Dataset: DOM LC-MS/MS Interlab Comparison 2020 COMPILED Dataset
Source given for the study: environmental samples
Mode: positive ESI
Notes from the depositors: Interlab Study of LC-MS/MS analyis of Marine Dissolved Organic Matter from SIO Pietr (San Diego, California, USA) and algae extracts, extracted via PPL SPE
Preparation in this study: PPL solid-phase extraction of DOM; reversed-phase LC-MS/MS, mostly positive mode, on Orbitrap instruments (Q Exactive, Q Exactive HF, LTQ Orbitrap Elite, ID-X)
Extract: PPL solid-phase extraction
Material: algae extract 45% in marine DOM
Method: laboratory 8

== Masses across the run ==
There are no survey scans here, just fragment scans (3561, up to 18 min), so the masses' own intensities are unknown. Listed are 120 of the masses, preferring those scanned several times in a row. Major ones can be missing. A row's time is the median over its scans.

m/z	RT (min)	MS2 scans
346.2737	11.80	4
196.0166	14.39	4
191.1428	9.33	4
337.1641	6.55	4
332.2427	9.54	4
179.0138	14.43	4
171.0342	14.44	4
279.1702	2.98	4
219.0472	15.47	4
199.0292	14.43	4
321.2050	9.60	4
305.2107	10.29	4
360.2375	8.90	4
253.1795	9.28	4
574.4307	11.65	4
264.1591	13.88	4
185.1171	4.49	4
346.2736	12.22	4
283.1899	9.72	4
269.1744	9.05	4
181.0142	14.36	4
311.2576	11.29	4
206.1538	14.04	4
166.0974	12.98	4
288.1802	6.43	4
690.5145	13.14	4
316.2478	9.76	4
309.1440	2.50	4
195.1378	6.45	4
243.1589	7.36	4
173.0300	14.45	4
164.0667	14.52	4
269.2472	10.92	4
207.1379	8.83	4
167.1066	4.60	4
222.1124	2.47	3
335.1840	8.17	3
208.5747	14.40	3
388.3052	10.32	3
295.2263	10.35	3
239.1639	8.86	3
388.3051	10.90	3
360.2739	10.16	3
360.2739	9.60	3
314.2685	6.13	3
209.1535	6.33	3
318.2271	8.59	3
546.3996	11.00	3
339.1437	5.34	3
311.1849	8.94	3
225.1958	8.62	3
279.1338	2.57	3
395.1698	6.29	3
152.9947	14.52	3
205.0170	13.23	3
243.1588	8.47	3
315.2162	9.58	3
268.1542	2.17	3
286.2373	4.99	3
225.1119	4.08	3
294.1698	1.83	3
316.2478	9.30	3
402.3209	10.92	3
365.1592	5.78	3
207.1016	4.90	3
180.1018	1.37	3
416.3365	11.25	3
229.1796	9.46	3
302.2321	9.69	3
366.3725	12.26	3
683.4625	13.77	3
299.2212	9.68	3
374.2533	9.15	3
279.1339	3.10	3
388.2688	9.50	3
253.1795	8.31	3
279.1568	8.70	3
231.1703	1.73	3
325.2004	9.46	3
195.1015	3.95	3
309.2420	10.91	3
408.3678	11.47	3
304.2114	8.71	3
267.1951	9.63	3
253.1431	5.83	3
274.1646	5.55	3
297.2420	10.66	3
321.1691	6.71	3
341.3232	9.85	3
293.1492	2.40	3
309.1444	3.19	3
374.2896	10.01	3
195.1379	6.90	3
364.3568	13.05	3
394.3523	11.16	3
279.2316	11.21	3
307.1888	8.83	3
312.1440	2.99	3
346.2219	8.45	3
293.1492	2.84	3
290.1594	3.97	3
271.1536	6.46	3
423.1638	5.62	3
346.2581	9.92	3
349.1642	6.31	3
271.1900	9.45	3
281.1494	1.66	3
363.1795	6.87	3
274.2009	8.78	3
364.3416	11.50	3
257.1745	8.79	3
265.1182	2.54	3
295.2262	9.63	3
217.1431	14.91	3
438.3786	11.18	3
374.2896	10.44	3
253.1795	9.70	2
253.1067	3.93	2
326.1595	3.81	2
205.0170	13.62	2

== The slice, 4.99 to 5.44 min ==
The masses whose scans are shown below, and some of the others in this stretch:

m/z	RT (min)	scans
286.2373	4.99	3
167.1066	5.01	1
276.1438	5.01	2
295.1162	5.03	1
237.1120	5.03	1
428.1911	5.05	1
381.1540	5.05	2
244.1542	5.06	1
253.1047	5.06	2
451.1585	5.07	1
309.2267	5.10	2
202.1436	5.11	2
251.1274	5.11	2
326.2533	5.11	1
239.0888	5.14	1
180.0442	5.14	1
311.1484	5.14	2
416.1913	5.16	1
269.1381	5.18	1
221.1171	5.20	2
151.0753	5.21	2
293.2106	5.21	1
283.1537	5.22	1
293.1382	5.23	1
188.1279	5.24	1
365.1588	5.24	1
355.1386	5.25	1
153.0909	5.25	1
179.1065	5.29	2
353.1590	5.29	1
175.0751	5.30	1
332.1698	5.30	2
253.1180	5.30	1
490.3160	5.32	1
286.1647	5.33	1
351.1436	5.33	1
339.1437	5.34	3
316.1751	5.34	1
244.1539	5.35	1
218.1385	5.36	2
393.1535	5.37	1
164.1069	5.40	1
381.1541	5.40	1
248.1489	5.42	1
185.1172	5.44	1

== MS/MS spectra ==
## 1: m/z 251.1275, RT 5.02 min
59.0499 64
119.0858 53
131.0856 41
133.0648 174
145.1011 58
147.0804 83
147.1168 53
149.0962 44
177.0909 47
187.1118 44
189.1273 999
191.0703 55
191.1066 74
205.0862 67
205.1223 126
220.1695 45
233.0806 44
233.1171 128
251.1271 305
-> The ion is C14H19O4+. This scan alone may not settle the call.
Annotated peaks:
  m/z 251.1271 C14H19O4+ (precursor)
  m/z 233.1171 C14H17O3+ loss of H2O
  m/z 205.1223 C13H17O2+ loss of CH2O2
  m/z 205.0862 C12H13O3+ loss of C2H6O
  m/z 191.1066 C12H15O2+ loss of C2H4O2
  m/z 191.0703 C11H11O3+ loss of C3H8O
  m/z 189.1273 C13H17O+ loss of CH2O3
  m/z 187.1118 C13H15O+ loss of CH2O2 + H2O
  m/z 177.0909 C11H13O2+ loss of C3H6O2
  m/z 149.0962 C10H13O+ loss of C4H6O3
  m/z 147.1168 C11H15+ loss of C3H4O4
  m/z 147.0804 C10H11O+ loss of C4H8O3
  m/z 145.1011 C11H13+ loss of C3H6O4
  m/z 133.0648 C9H9O+ loss of C5H10O3
  m/z 131.0856 C10H11+ loss of C4H8O4
  m/z 119.0858 C9H11+ loss of C5H8O4
  m/z 59.0499 C3H7O+ loss of C11H12O3

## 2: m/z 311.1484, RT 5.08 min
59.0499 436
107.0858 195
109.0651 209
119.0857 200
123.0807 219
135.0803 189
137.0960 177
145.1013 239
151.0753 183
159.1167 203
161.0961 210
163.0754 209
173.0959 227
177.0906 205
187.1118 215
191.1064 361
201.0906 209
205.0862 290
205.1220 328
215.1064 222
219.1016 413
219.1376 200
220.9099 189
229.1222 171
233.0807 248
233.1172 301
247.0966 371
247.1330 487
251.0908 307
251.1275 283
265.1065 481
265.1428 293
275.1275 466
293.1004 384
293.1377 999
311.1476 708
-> C16H23O6+; most likely C16H22O6 as [M+H]+. No structure assigned.
Annotated peaks:
  m/z 311.1476 C16H23O6+ (precursor)
  m/z 275.1275 C16H19O4+ loss of 2 H2O
  m/z 265.1065 C14H17O5+ loss of C2H6O
  m/z 251.1275 C14H19O4+ loss of C2H4O2
  m/z 251.0908 C13H15O5+ loss of C3H8O
  m/z 247.1330 C15H19O3+ loss of CH2O2 + H2O
  m/z 247.0966 C14H15O4+
  m/z 233.1172 C14H17O3+ loss of C2H6O3
  m/z 233.0807 C13H13O4+
  m/z 229.1222 C15H17O2+
  m/z 219.1376 C14H19O2+ loss of C2H4O4
  m/z 219.1016 C13H15O3+ loss of C3H8O3
  m/z 215.1064 C14H15O2+
  m/z 205.1220 C13H17O2+ loss of C3H6O4
  m/z 205.0862 C12H13O3+ loss of C4H10O3
  m/z 201.0906 C13H13O2+
  m/z 191.1064 C12H15O2+ loss of C4H8O4
  m/z 187.1118 C13H15O+ loss of C3H8O5
  m/z 177.0906 C11H13O2+ loss of C5H10O4
  m/z 173.0959 C12H13O+ loss of C4H10O5
  m/z 163.0754 C10H11O2+ loss of C6H12O4
  m/z 161.0961 C11H13O+ loss of C5H10O5
  m/z 159.1167 C12H15+ loss of C4H8O6
  m/z 151.0753 C9H11O2+ loss of C7H12O4
  m/z 145.1013 C11H13+ loss of C5H10O6
  m/z 137.0960 C9H13O+ loss of C7H10O5
  m/z 135.0803 C9H11O+ loss of C7H12O5
  m/z 123.0807 C8H11O+ loss of C8H12O5
  m/z 119.0857 C9H11+ loss of C7H12O6
  m/z 109.0651 C7H9O+
  m/z 107.0858 C8H11+
  m/z 59.0499 C3H7O+

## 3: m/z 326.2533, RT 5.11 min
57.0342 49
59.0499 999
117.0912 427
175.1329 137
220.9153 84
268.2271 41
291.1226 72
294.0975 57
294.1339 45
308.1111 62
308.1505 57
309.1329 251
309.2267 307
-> Likely PPG (5), CC(O)COC(C)COC(C)COC(C)COC(C)CO or a close isomer (C15H32O6, [M+NH4]+). Class: Organooxygen compounds.
Annotated peaks:
  m/z 309.2267 C15H33O6+ loss of NH3
  m/z 175.1329 C9H19O3+
  m/z 117.0912 C6H13O2+
  m/z 59.0499 C3H7O+
  m/z 57.0342 C3H5O+
Possible structures for C15H32O6 [M+NH4]+ (probability):
  PPG (5), CC(O)COC(C)COC(C)COC(C)COC(C)CO (0.41)
  OCCCOCCCOCCCOCCCOCCCO (0.07)
  CC(O)COC(C)COCC(C)OCC(C)OCC(C)O (0.05)
  CC(O)COCC(C)OC(C)COCC(C)OC(C)CO (0.04)
  other (0.43)

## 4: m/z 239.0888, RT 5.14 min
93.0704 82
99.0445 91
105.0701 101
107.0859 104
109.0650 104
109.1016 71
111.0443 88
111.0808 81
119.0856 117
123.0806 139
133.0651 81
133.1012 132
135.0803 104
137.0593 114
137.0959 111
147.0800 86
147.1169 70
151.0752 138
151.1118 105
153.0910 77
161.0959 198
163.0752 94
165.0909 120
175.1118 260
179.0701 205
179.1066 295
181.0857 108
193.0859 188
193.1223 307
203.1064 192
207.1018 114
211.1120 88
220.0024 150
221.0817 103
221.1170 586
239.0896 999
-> The ion is C10H16NaO5+. Another ion of the same compound would help confirm this.

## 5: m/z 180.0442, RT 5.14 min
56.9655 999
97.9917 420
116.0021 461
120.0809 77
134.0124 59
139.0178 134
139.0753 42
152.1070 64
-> Likely calcium adduct ion: CaC6H10N3O+.

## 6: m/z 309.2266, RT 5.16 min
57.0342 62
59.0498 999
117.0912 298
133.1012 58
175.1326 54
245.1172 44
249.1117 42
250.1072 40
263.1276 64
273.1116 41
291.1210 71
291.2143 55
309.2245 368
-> Appears at about the same time as scan 3, and the two masses fit one molecule, C15H32O6, as [M+NH4]+ there and [M+H]+ here. The ion is then C15H33O6+.
Annotated peaks:
  m/z 309.2245 C15H33O6+ (precursor)
  m/z 175.1326 C9H19O3+ loss of C6H14O3
  m/z 133.1012 C10H13+
  m/z 117.0912 C6H13O2+ loss of C9H20O4
  m/z 59.0498 C3H7O+
  m/z 57.0342 C3H5O+
Possible structures for C15H32O6 [M+H]+ (probability):
  PPG (5), CC(O)COC(C)COC(C)COC(C)COC(C)CO (0.28)
  CC(O)COCC(C)OC(C)COCC(C)OC(C)CO (0.08)
  CC(O)COC(C)COCC(C)OCC(C)OCC(C)O (0.04)
  OCCCOCCCOCCCOCCCOCCCO (0.03)
  other (0.57)

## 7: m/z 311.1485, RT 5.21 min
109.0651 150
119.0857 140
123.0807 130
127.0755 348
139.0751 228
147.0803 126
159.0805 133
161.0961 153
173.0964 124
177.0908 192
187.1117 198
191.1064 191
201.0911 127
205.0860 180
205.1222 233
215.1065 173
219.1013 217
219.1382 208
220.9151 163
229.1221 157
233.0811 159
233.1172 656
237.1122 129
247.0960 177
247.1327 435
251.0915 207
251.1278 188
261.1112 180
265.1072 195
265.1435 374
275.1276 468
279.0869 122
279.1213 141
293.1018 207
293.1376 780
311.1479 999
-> C16H23O6+; most likely C16H22O6 as [M+H]+. No structure assigned.
Annotated peaks:
  m/z 311.1479 C16H23O6+ (precursor)
  m/z 275.1276 C16H19O4+ loss of 2 H2O
  m/z 265.1435 C15H21O4+ loss of CH2O2
  m/z 265.1072 C14H17O5+ loss of C2H6O
  m/z 251.1278 C14H19O4+ loss of C2H4O2
  m/z 251.0915 C13H15O5+ loss of C3H8O
  m/z 247.1327 C15H19O3+ loss of CH2O2 + H2O
  m/z 247.0960 C14H15O4+
  m/z 237.1122 C13H17O4+ loss of C3H6O2
  m/z 233.1172 C14H17O3+ loss of C2H6O3
  m/z 233.0811 C13H13O4+
  m/z 229.1221 C15H17O2+
  m/z 219.1382 C14H19O2+ loss of C2H4O4
  m/z 219.1013 C13H15O3+ loss of C3H8O3
  m/z 215.1065 C14H15O2+
  m/z 205.1222 C13H17O2+ loss of C3H6O4
  m/z 205.0860 C12H13O3+ loss of C4H10O3
  m/z 201.0911 C13H13O2+
  m/z 191.1064 C12H15O2+ loss of C4H8O4
  m/z 187.1117 C13H15O+ loss of C3H8O5
  m/z 177.0908 C11H13O2+ loss of C5H10O4
  m/z 173.0964 C12H13O+ loss of C4H10O5
  m/z 161.0961 C11H13O+ loss of C5H10O5
  m/z 159.0805 C11H11O+ loss of C5H12O5
  m/z 147.0803 C10H11O+ loss of C6H12O5
  m/z 139.0751 C8H11O2+ loss of C8H12O4
  m/z 127.0755 C7H11O2+ loss of C9H12O4
  m/z 123.0807 C8H11O+ loss of C8H12O5
  m/z 119.0857 C9H11+ loss of C7H12O6
  m/z 109.0651 C7H9O+

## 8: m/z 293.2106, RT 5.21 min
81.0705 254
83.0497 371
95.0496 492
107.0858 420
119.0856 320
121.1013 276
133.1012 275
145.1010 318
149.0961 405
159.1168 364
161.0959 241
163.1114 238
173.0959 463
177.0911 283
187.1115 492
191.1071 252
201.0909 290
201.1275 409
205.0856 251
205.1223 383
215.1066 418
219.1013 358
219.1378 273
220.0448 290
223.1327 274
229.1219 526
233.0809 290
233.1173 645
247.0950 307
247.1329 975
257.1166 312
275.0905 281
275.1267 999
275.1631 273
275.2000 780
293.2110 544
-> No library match. No confident formula. Losses from the precursor: H2O to 275.2000. Low-mass fragments fit 161.0959 C11H13O+, 159.1168 C12H15+, 149.0961 C10H13O+, 145.1010 C11H13+, 133.1012 C10H13+, 121.1013 C9H13+, 119.0856 C9H11+, 107.0858 C8H11+, 95.0496 C6H7O+, 83.0497 C5H7O+.

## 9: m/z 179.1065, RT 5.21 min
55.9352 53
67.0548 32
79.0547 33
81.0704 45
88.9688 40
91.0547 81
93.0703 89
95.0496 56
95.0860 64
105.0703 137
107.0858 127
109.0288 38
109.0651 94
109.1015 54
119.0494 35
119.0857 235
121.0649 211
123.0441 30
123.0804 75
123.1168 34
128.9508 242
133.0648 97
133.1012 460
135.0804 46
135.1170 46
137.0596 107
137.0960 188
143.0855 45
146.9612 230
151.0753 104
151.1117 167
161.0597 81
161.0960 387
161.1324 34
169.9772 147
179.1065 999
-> C11H15O2+; most likely C11H14O2 as [M+H]+. No structure assigned.
Annotated peaks:
  m/z 179.1065 C11H15O2+ (precursor)
  m/z 161.0960 C11H13O+ loss of H2O
  m/z 151.1117 C10H15O+ loss of CO
  m/z 151.0753 C9H11O2+ loss of C2H4
  m/z 143.0855 C11H11+ loss of 2 H2O
  m/z 137.0960 C9H13O+ loss of C2H2O
  m/z 137.0596 C8H9O2+ loss of C3H6
  m/z 135.1170 C10H15+ loss of CO2
  m/z 135.0804 C9H11O+ loss of C2H4O
  m/z 133.1012 C10H13+ loss of CH2O2
  m/z 133.0648 C9H9O+ loss of C2H6O
  m/z 123.1168 C9H15+ loss of C2O2
  m/z 123.0804 C8H11O+ loss of C3H4O
  m/z 123.0441 C7H7O2+ loss of C4H8
  m/z 121.0649 C8H9O+ loss of C3H6O
  m/z 119.0857 C9H11+ loss of C2H4O2
  m/z 119.0494 C8H7O+ loss of C3H8O
  m/z 109.1015 C8H13+ loss of C3H2O2
  m/z 109.0651 C7H9O+ loss of C4H6O
  m/z 109.0288 C6H5O2+ loss of C5H10
  m/z 107.0858 C8H11+ loss of C3H4O2
  m/z 105.0703 C8H9+ loss of C3H6O2
  m/z 95.0860 C7H11+ loss of C4H4O2
  m/z 95.0496 C6H7O+ loss of C5H8O
  m/z 93.0703 C7H9+ loss of C4H6O2
  m/z 91.0547 C7H7+ loss of C4H8O2
  m/z 81.0704 C6H9+ loss of C5H6O2
  m/z 79.0547 C6H7+ loss of C5H8O2
  m/z 67.0548 C5H7+ loss of C6H8O2
Possible structures (probability):
  Loliolide, CC1(C)CC(O)CC2(C)OC(=O)C=C12 as [M+H-H2O]+ (0.19)
  4a,7-dimethyl-6,8a-dihydro-5H-chromen-2-one, CC1=CC2OC(=O)C=CC2(C)CC1 as [M+H]+ (0.04)
  other (0.77)

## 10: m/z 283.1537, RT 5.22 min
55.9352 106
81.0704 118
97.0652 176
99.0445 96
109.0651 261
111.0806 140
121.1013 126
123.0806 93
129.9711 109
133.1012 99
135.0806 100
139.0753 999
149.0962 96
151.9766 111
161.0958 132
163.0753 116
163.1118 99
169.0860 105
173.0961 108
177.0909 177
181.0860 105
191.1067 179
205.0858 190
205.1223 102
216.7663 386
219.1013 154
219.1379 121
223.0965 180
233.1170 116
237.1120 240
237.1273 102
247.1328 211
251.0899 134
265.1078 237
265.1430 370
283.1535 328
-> C15H23O5+; most likely C15H22O5 as [M+H]+. No structure assigned.
Annotated peaks:
  m/z 283.1535 C15H23O5+ (precursor)
  m/z 265.1430 C15H21O4+ loss of H2O
  m/z 247.1328 C15H19O3+ loss of 2 H2O
  m/z 237.1120 C13H17O4+ loss of C2H6O
  m/z 233.1170 C14H17O3+
  m/z 223.0965 C12H15O4+ loss of C3H8O
  m/z 219.1379 C14H19O2+ loss of CH2O2 + H2O
  m/z 219.1013 C13H15O3+
  m/z 205.1223 C13H17O2+ loss of C2H6O3
  m/z 205.0858 C12H13O3+
  m/z 191.1067 C12H15O2+ loss of C3H8O3
  m/z 181.0860 C10H13O3+ loss of C5H10O2
  m/z 177.0909 C11H13O2+ loss of C4H10O3
  m/z 173.0961 C12H13O+
  m/z 169.0860 C9H13O3+ loss of C6H10O2
  m/z 163.1118 C11H15O+ loss of C4H8O4
  m/z 163.0753 C10H11O2+ loss of C5H12O3
  m/z 161.0958 C11H13O+ loss of C4H10O4
  m/z 149.0962 C10H13O+ loss of C5H10O4
  m/z 139.0753 C8H11O2+ loss of C7H12O3
  m/z 135.0806 C9H11O+ loss of C6H12O4
  m/z 133.1012 C10H13+ loss of C5H10O5
  m/z 123.0806 C8H11O+ loss of C7H12O4
  m/z 121.1013 C9H13+ loss of C6H10O5
  m/z 111.0806 C7H11O+ loss of C8H12O4
  m/z 109.0651 C7H9O+ loss of C8H14O4
  m/z 99.0445 C5H7O2+ loss of C10H16O3
  m/z 97.0652 C6H9O+ loss of C9H14O4
  m/z 81.0704 C6H9+
Possible structures for C15H22O5 [M+H]+ (probability):
  artemisinin, CC1CCC2C(C)C(=O)OC3OC4(C)CCC1C32OO4 (0.08)
  Mitibetaimol E, CC1(C)C=CC(=O)C2(C)OC2C(O)CC2(C)OC2C1O (0.06)
  CC1CCC2CC(=O)OC3(C)OC4(C)CCC1C23OO4 (0.05)
  other (0.81)

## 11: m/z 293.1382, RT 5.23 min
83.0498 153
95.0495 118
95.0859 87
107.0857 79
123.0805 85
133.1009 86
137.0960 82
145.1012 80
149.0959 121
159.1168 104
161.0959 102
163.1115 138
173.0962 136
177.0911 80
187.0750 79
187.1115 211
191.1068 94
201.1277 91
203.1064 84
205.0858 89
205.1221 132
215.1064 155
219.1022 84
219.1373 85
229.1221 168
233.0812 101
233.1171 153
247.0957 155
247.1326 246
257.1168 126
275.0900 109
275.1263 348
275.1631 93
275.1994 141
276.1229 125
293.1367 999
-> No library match. No confident formula. Losses from the precursor: 2 H2O to 257.1168, CH2O2 to 247.1326, C2H4O2 to 233.1171, CH2O2 + H2O to 229.1221. Low-mass fragments fit 163.1115 C11H15O+, 161.0959 C11H13O+, 159.1168 C12H15+, 149.0959 C10H13O+, 145.1012 C11H13+, 137.0960 C9H13O+, 123.0805 C8H11O+, 107.0857 C8H11+, 95.0859 C7H11+, 95.0495 C6H7O+.

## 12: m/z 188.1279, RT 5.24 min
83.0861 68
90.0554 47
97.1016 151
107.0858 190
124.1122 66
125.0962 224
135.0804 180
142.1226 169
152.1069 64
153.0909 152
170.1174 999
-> [M+H]+ of C9H17NO3; best candidate, uncertain: 9-amino-9-oxononanoic acid, NC(=O)CCCCCCCC(=O)O. Class: Fatty Acyls.
Annotated peaks:
  m/z 170.1174 C9H16NO2+ loss of H2O
  m/z 153.0909 C9H13O2+ loss of H2O + NH3
  m/z 152.1069 C9H14NO+ loss of 2 H2O
  m/z 142.1226 C8H16NO+ loss of CH2O2
  m/z 135.0804 C9H11O+ loss of 2 H2O + NH3
  m/z 125.0962 C8H13O+ loss of CH5NO2
  m/z 124.1122 C8H14N+ loss of CH2O2 + H2O
  m/z 107.0858 C8H11+
  m/z 97.1016 C7H13+ loss of C2H5NO3
  m/z 90.0554 C3H8NO2+ loss of C6H10O
  m/z 83.0861 C6H11+ loss of C3H7NO3
Possible structures for C9H17NO3 [M+H]+ (probability):
  9-amino-9-oxononanoic acid, NC(=O)CCCCCCCC(=O)O (0.53)
  8-amino-7-oxononanoic acid, CC(N)C(=O)CCCCCC(=O)O (0.07)
  8-amino-2-methyl-8-oxooctanoic acid, CC(CCCCCC(N)=O)C(=O)O (0.05)
  other (0.35)

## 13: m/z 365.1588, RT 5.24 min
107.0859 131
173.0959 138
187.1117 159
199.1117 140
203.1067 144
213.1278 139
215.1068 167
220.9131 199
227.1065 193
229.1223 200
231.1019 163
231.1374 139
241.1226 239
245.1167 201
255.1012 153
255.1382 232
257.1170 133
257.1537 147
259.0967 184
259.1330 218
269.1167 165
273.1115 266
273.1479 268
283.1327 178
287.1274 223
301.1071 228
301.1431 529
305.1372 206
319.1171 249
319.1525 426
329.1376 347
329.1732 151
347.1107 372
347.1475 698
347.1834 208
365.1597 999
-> C19H25O7+; most likely C19H24O7 as [M+H]+. No structure assigned.
Annotated peaks:
  m/z 365.1597 C19H25O7+ (precursor)
  m/z 301.1431 C18H21O4+ loss of CH2O2 + H2O
  m/z 301.1071 C17H17O5+
  m/z 287.1274 C17H19O4+ loss of C2H6O3
  m/z 283.1327 C18H19O3+
  m/z 269.1167 C17H17O3+
  m/z 259.1330 C16H19O3+ loss of C3H6O4
  m/z 259.0967 C15H15O4+ loss of C4H10O3
  m/z 257.1537 C17H21O2+ loss of C2H4O5
  m/z 257.1170 C16H17O3+ loss of C3H8O4
  m/z 255.1382 C17H19O2+ loss of C2H6O5
  m/z 255.1012 C16H15O3+
  m/z 245.1167 C15H17O3+ loss of C4H8O4
  m/z 241.1226 C16H17O2+ loss of C3H8O5
  m/z 231.1374 C15H19O2+ loss of C4H6O5
  m/z 231.1019 C14H15O3+ loss of C5H10O4
  m/z 229.1223 C15H17O2+ loss of C4H8O5
  m/z 227.1065 C15H15O2+ loss of C4H10O5
  m/z 215.1068 C14H15O2+ loss of C5H10O5
  m/z 213.1278 C15H17O+ loss of C4H8O6
  m/z 203.1067 C13H15O2+ loss of C6H10O5
  m/z 199.1117 C14H15O+ loss of C5H10O6
  m/z 187.1117 C13H15O+ loss of C6H10O6
  m/z 173.0959 C12H13O+ loss of C7H12O6
  m/z 107.0859 C8H11+

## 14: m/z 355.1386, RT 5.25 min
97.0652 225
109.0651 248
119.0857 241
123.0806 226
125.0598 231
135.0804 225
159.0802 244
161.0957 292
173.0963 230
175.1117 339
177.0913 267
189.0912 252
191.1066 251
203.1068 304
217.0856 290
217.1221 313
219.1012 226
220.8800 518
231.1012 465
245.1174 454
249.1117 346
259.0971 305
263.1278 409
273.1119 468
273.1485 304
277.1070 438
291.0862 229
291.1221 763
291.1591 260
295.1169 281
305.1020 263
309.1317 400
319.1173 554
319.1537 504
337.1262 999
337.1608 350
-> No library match. No confident formula. Losses from the precursor: 2 H2O to 319.1173. Low-mass fragments fit 159.0802 C11H11O+, 135.0804 C9H11O+, 125.0598 C7H9O2+, 123.0806 C8H11O+, 119.0857 C9H11+, 109.0651 C7H9O+, 97.0652 C6H9O+.

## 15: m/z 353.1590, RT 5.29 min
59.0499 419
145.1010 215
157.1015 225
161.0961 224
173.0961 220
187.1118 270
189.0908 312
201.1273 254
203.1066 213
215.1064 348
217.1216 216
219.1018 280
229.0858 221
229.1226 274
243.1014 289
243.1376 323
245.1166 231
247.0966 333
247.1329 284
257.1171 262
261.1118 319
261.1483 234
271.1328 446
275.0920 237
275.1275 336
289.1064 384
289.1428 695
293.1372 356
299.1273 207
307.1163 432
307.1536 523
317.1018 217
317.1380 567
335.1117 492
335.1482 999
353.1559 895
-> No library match. No confident formula. Losses from the precursor: H2O to 335.1482, 2 H2O to 317.1380, CH2O2 to 307.1536, CH2O2 + H2O to 289.1428. Low-mass fragments fit 161.0961 C11H13O+, 157.1015 C12H13+, 145.1010 C11H13+.

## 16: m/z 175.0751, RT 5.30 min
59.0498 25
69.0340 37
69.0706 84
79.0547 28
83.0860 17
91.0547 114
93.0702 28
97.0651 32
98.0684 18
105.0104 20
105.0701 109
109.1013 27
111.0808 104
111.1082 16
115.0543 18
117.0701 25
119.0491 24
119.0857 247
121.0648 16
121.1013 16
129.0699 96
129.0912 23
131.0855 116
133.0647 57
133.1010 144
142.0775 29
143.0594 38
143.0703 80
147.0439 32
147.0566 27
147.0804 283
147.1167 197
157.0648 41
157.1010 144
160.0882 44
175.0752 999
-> The ion is C11H11O2+.
Annotated peaks:
  m/z 175.0752 C11H11O2+ (precursor)
  m/z 157.0648 C11H9O+ loss of H2O
  m/z 147.0804 C10H11O+ loss of CO
  m/z 147.0439 C9H7O2+ loss of C2H4
  m/z 133.0647 C9H9O+ loss of C2H2O
  m/z 131.0855 C10H11+ loss of CO2
  m/z 129.0699 C10H9+ loss of CH2O2
  m/z 121.0648 C8H9O+ loss of C3H2O
  m/z 119.0857 C9H11+ loss of C2O2
  m/z 119.0491 C8H7O+ loss of C3H4O
  m/z 117.0701 C9H9+ loss of C2H2O2
  m/z 115.0543 C9H7+ loss of C2H4O2
  m/z 105.0701 C8H9+ loss of C3H2O2
  m/z 93.0702 C7H9+ loss of C4H2O2
  m/z 91.0547 C7H7+ loss of C4H4O2
  m/z 79.0547 C6H7+ loss of C5H4O2
  m/z 69.0340 C4H5O+ loss of C7H6O
  m/z 59.0498 C3H7O+ loss of C8H4O

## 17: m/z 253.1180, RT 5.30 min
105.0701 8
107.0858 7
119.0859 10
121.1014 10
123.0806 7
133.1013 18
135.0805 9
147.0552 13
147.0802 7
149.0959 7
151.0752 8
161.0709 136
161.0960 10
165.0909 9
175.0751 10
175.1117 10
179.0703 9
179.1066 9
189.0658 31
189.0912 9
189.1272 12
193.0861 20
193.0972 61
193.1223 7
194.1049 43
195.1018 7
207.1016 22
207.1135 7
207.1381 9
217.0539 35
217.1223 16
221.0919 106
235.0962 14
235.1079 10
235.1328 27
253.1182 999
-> C12H17N2O4+; most likely C12H16N2O4 as [M+H]+. No structure assigned.
Annotated peaks:
  m/z 253.1182 C12H17N2O4+ (precursor)
  m/z 235.1079 C12H15N2O3+ loss of H2O
  m/z 221.0919 C11H13N2O3+ loss of CH4O
  m/z 207.1135 C11H15N2O2+ loss of CH2O2
  m/z 194.1049 C10H14N2O2+•
  m/z 193.0972 C10H13N2O2+ loss of C2H4O2
  m/z 193.0861 C11H13O3+ loss of CH4N2O
  m/z 189.0658 C10H9N2O2+
  m/z 179.1066 C11H15O2+ loss of CH2N2O2
  m/z 179.0703 C10H11O3+ loss of C2H6N2O
  m/z 175.0751 C11H11O2+ loss of CH6N2O2
  m/z 165.0909 C10H13O2+ loss of C2H4N2O2
  m/z 161.0960 C11H13O+ loss of CH4N2O3
  m/z 161.0709 C9H9N2O+ loss of C3H8O3
  m/z 151.0752 C9H11O2+ loss of C3H6N2O2
  m/z 149.0959 C10H13O+ loss of C2H4N2O3
  m/z 147.0802 C10H11O+ loss of C2H6N2O3
  m/z 147.0552 C8H7N2O+ loss of C4H10O3
  m/z 135.0805 C9H11O+ loss of C3H6N2O3
  m/z 133.1013 C10H13+ loss of C2H4N2O4
  m/z 123.0806 C8H11O+ loss of C4H6N2O3
  m/z 121.1014 C9H13+ loss of C3H4N2O4
  m/z 119.0859 C9H11+ loss of C3H6N2O4
  m/z 107.0858 C8H11+ loss of C4H6N2O4
  m/z 105.0701 C8H9+ loss of C4H8N2O4

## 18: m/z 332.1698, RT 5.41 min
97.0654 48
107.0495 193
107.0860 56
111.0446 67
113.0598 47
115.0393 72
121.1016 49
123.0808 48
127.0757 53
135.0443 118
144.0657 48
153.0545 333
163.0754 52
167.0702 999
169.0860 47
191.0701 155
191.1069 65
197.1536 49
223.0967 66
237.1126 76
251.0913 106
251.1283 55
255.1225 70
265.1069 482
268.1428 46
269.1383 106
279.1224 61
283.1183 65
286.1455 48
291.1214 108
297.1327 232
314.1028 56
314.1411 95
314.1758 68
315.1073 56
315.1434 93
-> C15H26NO7+; most likely C15H22O7 as [M+NH4]+. No structure assigned.
Annotated peaks:
  m/z 315.1434 C15H23O7+ loss of NH3
  m/z 297.1327 C15H21O6+ loss of H2O + NH3
  m/z 283.1183 C14H19O6+
  m/z 279.1224 C15H19O5+ loss of 2 H2O + NH3
  m/z 269.1383 C14H21O5+ loss of CH5NO2
  m/z 265.1069 C14H17O5+
  m/z 255.1225 C13H19O5+ loss of C2H7NO2
  m/z 251.1283 C14H19O4+
  m/z 251.0913 C13H15O5+
  m/z 237.1126 C13H17O4+
  m/z 223.0967 C12H15O4+
  m/z 197.1536 C12H21O2+ loss of C3H5NO5
  m/z 191.1069 C12H15O2+
  m/z 169.0860 C9H13O3+ loss of C6H13NO4
  m/z 167.0702 C9H11O3+ loss of C6H15NO4
  m/z 163.0754 C10H11O2+
  m/z 153.0545 C8H9O3+ loss of C7H17NO4
  m/z 135.0443 C8H7O2+
  m/z 127.0757 C7H11O2+
  m/z 123.0808 C8H11O+
  m/z 121.1016 C9H13+
  m/z 115.0393 C5H7O3+
  m/z 113.0598 C6H9O2+
  m/z 111.0446 C6H7O2+
  m/z 107.0860 C8H11+
  m/z 107.0495 C7H7O+
  m/z 97.0654 C6H9O+

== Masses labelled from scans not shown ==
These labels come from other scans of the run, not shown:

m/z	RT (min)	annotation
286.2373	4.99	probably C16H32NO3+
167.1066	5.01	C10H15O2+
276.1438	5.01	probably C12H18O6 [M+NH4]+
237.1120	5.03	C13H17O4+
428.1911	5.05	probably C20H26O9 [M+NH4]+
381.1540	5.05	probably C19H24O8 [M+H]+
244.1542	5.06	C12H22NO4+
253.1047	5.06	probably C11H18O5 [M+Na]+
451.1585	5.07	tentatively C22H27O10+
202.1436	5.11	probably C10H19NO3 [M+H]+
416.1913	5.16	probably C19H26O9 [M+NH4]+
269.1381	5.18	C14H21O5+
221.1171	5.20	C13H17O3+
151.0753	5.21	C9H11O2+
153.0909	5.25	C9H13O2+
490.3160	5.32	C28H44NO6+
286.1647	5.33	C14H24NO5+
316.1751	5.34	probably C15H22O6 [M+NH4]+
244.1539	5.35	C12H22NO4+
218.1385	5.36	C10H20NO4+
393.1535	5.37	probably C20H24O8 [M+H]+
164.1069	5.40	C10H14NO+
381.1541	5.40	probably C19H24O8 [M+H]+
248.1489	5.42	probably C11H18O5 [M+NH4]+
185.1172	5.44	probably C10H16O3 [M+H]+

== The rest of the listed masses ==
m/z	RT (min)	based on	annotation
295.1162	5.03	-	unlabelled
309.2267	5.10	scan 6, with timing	probably [M+H]+ of the molecule that gives 326.2533 (likely PPG (5) or an isomer), usually a lab contaminant
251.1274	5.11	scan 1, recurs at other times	probably C14H19O4+ (perhaps background, or a peak's tail)
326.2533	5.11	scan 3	likely PPG (5) or an isomer, C15H32O6 [M+NH4]+, usually a lab contaminant
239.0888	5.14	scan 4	probably C10H16NaO5+
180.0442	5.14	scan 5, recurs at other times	probably a calcium adduct ion (perhaps background, or a peak's tail)
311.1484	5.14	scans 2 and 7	probably C16H22O6 [M+H]+
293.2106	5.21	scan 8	unlabelled
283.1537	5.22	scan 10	probably C15H22O5 [M+H]+
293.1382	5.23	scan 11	unlabelled
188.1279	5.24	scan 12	tentatively 9-amino-9-oxononanoic acid, C9H17NO3 [M+H]+
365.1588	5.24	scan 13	probably C19H24O7 [M+H]+
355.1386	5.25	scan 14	unlabelled
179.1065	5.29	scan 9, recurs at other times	probably C11H14O2 [M+H]+ (perhaps background, or a peak's tail)
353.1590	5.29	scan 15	unlabelled
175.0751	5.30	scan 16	C11H11O2+
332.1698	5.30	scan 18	probably C15H22O7 [M+NH4]+
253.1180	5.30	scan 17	probably C12H16N2O4 [M+H]+
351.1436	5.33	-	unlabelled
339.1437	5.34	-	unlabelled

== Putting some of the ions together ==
- At 5.11 min, 2 masses probably come from one molecule, likely PPG (5) or an isomer (C15H32O6), usually a lab contaminant: 326.2533 [M+NH4]+ and 309.2267 [M+H]+.